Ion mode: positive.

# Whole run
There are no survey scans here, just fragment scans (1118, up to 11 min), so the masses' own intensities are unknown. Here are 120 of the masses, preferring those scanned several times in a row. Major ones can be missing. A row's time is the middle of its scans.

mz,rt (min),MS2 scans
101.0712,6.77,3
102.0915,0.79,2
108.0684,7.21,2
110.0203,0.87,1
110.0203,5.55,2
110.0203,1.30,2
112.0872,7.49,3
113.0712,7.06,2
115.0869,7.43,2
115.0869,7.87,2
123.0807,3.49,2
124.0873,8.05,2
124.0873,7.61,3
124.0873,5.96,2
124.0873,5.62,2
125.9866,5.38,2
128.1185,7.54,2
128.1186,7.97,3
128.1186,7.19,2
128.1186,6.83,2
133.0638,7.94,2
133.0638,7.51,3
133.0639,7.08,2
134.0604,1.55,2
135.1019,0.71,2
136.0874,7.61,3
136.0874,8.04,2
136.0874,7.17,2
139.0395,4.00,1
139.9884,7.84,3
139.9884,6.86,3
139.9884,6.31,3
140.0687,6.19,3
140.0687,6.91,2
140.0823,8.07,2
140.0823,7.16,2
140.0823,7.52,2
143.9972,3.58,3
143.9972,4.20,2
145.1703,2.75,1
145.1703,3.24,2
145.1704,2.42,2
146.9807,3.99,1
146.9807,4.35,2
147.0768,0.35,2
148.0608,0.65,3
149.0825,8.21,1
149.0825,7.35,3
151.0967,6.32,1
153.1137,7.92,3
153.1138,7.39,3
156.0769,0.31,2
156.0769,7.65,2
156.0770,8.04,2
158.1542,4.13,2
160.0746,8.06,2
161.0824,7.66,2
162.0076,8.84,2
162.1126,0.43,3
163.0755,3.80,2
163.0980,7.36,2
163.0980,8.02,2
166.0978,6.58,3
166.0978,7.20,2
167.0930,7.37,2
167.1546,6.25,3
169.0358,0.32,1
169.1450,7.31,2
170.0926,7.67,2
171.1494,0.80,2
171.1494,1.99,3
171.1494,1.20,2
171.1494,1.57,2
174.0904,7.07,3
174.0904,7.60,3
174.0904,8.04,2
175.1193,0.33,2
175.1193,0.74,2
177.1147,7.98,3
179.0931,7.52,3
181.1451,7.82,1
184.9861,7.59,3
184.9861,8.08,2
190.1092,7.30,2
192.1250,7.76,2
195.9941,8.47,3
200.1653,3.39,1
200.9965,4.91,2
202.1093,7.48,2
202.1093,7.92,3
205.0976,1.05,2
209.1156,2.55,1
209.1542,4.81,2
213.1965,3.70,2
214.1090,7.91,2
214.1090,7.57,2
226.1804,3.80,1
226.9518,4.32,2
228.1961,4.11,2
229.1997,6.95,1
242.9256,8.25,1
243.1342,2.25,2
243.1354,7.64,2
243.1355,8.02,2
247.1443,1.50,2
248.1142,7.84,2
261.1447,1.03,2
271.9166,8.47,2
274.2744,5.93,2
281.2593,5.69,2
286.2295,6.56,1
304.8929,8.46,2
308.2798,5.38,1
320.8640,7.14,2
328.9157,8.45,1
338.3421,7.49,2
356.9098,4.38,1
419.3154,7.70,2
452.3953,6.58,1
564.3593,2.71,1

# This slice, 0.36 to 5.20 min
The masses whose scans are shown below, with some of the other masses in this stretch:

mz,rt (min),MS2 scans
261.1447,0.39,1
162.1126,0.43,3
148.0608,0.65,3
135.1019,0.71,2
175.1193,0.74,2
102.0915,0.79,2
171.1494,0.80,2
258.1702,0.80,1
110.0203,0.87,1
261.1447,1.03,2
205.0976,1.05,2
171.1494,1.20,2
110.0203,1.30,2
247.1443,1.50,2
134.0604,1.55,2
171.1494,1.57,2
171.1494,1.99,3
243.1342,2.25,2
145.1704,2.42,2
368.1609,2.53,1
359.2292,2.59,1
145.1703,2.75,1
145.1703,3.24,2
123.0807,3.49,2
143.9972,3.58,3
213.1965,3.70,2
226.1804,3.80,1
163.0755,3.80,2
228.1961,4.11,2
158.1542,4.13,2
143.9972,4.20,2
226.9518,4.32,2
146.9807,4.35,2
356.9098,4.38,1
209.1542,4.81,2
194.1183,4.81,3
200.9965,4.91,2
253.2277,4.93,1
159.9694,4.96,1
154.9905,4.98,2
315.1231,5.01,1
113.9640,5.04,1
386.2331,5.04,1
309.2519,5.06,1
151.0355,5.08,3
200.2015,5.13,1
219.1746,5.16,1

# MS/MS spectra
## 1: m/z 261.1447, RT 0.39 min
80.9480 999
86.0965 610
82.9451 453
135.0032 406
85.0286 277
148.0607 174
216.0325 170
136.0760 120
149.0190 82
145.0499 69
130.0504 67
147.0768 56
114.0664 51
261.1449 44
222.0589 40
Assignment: Ion formula probably C11H21N2O5+. Some main peaks are unassigned, so the spectrum may be mixed.

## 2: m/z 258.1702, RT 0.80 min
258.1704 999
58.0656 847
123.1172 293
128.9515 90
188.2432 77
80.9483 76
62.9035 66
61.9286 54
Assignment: Ion formula probably C13H24NO4+. Confidence 0.74.
Chance of each structure for C13H23NO4 [M+H]+:
  4-oxo-4-(2,2,6,6-tetramethylpiperidin-4-yl)oxybutanoic acid, CC1(C)CC(OC(=O)CCC(=O)O)CC(C)(C)N1 0.14
  COC(=O)CC(=O)OC1CC(C)(C)NC(C)(C)C1 0.04
  none of these 0.82
Assigned peaks:
  58.0656 C3H8N+
  123.1172 C9H15+ (loss of C4H9NO4)
  258.1704 C13H24NO4+ precursor

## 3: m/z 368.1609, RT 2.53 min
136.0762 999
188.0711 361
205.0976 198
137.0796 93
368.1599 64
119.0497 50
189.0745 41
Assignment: Likely YW dipeptide, NC(Cc1ccc(O)cc1)C(=O)NC(Cc1c[nH]c2ccccc12)C(=O)O or a close isomer (C20H21N3O4, [M+H]+). Confidence 0.75. Likely class: Carboxylic acids and derivatives.
Assigned peaks:
  119.0497 C8H7O+
  136.0762 C8H10NO+
  188.0711 C11H10NO2+ (loss of C9H12N2O2)
  205.0976 C11H13N2O2+ (loss of C9H9NO2)
  368.1599 C20H22N3O4+ precursor

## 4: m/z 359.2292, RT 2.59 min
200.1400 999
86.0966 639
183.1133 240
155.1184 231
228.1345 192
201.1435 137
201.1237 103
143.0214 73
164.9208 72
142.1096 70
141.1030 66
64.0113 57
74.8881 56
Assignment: [M+H]+ of C16H30N4O5; a weak lead is Asn-Leu-Ile, CCC(C)C(NC(=O)C(CC(C)C)NC(=O)C(N)CC(N)=O)C(=O)O or something close to it. Confidence 0.52. Likely class: Polypeptides.
Assigned peaks:
  86.0966 C5H12N+
  141.1030 C7H13N2O+
  155.1184 C8H15N2O+
  183.1133 C9H15N2O2+ (loss of C7H16N2O3)
  200.1400 C9H18N3O2+ (loss of C7H13NO3)
  201.1237 C9H17N2O3+ (loss of C7H14N2O2)
  228.1345 C10H18N3O3+ (loss of C6H13NO2)

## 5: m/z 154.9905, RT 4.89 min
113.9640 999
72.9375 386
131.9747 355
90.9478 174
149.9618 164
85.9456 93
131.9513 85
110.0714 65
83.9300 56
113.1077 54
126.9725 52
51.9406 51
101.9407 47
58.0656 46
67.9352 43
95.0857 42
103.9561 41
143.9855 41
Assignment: Likely inorganic or metal-containing ion. Confidence 0.80.

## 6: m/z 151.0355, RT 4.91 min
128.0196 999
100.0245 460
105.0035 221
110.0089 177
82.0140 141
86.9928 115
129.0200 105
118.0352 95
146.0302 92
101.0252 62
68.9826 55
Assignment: Reads as magnesium adduct ion (MgC5H7N2O2+). Confidence 0.79.

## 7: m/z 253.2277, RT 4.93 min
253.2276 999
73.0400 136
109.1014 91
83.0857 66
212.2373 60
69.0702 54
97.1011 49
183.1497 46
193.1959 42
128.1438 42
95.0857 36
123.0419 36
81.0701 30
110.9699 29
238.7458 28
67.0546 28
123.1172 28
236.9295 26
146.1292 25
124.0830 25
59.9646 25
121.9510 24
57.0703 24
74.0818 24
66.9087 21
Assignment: Ion formula probably C15H29N2O+. Confidence 0.80.
Assigned peaks:
  57.0703 C4H9+ (loss of C11H20N2O)
  67.0546 C5H7+ (loss of C10H22N2O)
  69.0702 C5H9+ (loss of C10H20N2O)
  73.0400 C2H5N2O+ (loss of C13H24)
  81.0701 C6H9+ (loss of C9H20N2O)
  83.0857 C6H11+ (loss of C9H18N2O)
  95.0857 C7H11+ (loss of C8H18N2O)
  97.1011 C7H13+ (loss of C8H16N2O)
  109.1014 C8H13+ (loss of C7H16N2O)
  123.1172 C9H15+ (loss of C6H14N2O)
  128.1438 C8H18N+ (loss of C7H11NO)
  183.1497 C10H19N2O+ (loss of C5H10)
  193.1959 C14H25+ (loss of CH4N2O)
  253.2276 C15H29N2O+ precursor

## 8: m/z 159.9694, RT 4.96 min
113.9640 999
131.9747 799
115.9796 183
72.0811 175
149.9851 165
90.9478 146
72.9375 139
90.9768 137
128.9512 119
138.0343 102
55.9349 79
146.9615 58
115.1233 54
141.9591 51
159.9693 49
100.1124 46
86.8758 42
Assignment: Likely inorganic or metal-containing ion. Confidence 0.80.

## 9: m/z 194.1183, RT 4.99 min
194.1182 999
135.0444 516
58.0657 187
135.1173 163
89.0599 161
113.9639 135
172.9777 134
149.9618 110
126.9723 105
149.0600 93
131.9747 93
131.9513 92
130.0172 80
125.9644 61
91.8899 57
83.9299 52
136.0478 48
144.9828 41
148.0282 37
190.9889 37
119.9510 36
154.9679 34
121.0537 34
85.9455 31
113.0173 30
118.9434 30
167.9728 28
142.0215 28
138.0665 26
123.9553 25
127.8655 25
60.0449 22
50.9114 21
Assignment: Ion formula probably C11H16NO2+. Confidence 0.62.
Chance of each structure:
  (3-carboxyphenyl)methyl-trimethylazanium, C[N+](C)(C)Cc1cccc(C(=O)O)c1 as [M]+ 0.34
  (4-carboxyphenyl)methyl-trimethylazanium, C[N+](C)(C)Cc1ccc(C(=O)O)cc1 as [M]+ 0.12
  1,3-Benzodioxolylbutanamine, CCC(N)Cc1ccc2c(c1)OCO2 as [M+H]+ 0.05
  none of these 0.49
Assigned peaks:
  58.0657 C3H8N+ (loss of C8H8O2)
  60.0449 C2H6NO+ (loss of C9H10O)
  135.0444 C8H7O2+ (loss of C3H9N)
  135.1173 C10H15+ (loss of CHNO2)
  149.0600 C9H9O2+ (loss of C2H7N)
  194.1182 C11H16NO2+ precursor

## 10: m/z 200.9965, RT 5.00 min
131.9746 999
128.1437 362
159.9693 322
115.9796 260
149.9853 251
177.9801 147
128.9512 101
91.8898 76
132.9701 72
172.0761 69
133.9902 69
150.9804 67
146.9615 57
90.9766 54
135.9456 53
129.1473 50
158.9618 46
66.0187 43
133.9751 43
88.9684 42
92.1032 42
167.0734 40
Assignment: Likely inorganic or metal-containing ion. Confidence 0.80.

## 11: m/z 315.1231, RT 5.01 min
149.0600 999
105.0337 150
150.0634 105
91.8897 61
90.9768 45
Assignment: [M+H]+ of C18H18O5; best candidate, uncertain: Diethylene glycol dibenzoate, O=C(OCCOCCOC(=O)c1ccccc1)c1ccccc1. This scan alone may not settle the call. Confidence 0.57.
Chance of each structure for C18H18O5 [M+H]+:
  Diethylene glycol dibenzoate, O=C(OCCOCCOC(=O)c1ccccc1)c1ccccc1 0.57
  none of these 0.43
Assigned peaks:
  105.0337 C7H5O+
  149.0600 C9H9O2+ (loss of C9H10O3)

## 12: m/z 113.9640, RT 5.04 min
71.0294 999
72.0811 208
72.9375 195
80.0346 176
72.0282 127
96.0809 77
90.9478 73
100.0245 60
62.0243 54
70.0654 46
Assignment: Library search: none. No formula scored well.

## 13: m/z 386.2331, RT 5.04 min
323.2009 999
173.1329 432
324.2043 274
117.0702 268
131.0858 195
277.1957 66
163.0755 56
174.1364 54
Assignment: [M+NH4]+ of C23H28O4; best candidate, uncertain: CC(C(=O)O)c1ccc(CCCCCc2ccc(C(C)C(=O)O)cc2)cc1. Confidence 0.53. Likely class: Prenol lipids.
Chance of each structure for C23H28O4 [M+NH4]+:
  CC(C(=O)O)c1ccc(CCCCCc2ccc(C(C)C(=O)O)cc2)cc1 0.53
  2-[4-[7-[4-(carboxymethyl)phenyl]heptyl]phenyl]acetic acid, O=C(O)Cc1ccc(CCCCCCCc2ccc(CC(=O)O)cc2)cc1 0.09
  CC(C(=O)O)c1ccc(CC(C)(C)Cc2ccc(C(C)C(=O)O)cc2)cc1 0.05
  none of these 0.33
Assigned peaks:
  117.0702 C9H9+
  131.0858 C10H11+
  163.0755 C10H11O2+
  173.1329 C13H17+
  277.1957 C21H25+ (loss of C2H7NO4)
  323.2009 C22H27O2+ (loss of CH5NO2)

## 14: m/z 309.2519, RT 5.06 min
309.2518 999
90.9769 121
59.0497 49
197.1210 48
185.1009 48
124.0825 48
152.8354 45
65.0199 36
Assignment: Ion formula probably C16H34N2NaO2+. This ion alone may not settle the call.

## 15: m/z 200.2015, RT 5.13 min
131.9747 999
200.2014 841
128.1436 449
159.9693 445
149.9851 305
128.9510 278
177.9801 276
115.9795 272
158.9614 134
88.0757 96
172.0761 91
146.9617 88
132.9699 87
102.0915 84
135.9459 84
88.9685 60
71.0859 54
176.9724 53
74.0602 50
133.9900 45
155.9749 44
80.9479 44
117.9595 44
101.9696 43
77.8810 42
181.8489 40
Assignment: Composition C12H26NO+; not identified further. This scan alone may not settle the call. Some main peaks are unassigned, so the spectrum may be mixed.

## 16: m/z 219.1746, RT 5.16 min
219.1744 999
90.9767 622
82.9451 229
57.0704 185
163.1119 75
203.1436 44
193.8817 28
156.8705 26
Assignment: Ion formula probably C15H23O+.

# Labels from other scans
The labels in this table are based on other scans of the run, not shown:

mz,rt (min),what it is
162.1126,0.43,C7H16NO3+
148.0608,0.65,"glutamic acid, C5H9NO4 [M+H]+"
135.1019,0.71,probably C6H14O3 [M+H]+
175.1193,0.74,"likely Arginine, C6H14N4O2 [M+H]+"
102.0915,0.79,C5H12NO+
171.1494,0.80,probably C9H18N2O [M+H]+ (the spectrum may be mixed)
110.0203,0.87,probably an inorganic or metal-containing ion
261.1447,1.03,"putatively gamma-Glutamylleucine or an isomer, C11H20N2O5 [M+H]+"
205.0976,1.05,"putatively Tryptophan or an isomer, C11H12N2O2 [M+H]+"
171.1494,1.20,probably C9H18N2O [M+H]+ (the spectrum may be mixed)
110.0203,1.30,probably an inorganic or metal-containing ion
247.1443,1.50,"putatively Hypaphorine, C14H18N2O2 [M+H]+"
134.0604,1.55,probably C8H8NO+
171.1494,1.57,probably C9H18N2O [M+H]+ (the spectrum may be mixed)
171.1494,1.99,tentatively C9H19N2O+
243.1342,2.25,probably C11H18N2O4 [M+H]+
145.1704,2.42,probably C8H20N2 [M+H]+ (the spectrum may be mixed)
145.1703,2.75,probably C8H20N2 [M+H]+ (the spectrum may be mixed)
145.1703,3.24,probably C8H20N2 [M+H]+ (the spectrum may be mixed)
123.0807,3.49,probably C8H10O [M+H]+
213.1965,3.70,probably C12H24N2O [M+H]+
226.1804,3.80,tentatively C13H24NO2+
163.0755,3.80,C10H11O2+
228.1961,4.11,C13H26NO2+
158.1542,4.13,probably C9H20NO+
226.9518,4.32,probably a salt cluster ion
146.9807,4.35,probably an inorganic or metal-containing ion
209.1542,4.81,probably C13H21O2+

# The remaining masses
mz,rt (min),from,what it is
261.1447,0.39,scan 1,tentatively C11H21N2O5+ (the spectrum may be mixed)
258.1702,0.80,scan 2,tentatively C13H24NO4+
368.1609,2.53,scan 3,"likely YW dipeptide or an isomer, C20H21N3O4 [M+H]+"
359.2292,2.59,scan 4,"tentatively Asn-Leu-Ile or an isomer, C16H30N4O5 [M+H]+"
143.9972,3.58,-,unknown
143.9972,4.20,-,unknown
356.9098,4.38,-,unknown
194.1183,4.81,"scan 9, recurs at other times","tentatively C11H16NO2+ (perhaps background, or a peak's tail)"
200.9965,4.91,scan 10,probably an inorganic or metal-containing ion
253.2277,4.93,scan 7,tentatively C15H29N2O+
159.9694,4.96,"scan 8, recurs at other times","probably an inorganic or metal-containing ion (perhaps background, or a peak's tail)"
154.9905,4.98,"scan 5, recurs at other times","probably an inorganic or metal-containing ion (perhaps background, or a peak's tail)"
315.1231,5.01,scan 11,"tentatively Diethylene glycol dibenzoate, C18H18O5 [M+H]+, usually a lab contaminant"
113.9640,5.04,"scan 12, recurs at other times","unknown (perhaps background, or a peak's tail)"
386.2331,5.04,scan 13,"tentatively CC(C(=O)O)c1ccc(CCCCCc2ccc(C(C)C(=O)O)cc2)cc1, C23H28O4 [M+NH4]+"
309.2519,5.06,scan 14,tentatively C16H34N2NaO2+
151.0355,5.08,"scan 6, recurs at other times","probably a magnesium adduct ion (perhaps background, or a peak's tail)"
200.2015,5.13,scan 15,probably C12H26NO+ (the spectrum may be mixed)
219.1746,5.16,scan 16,tentatively C15H23O+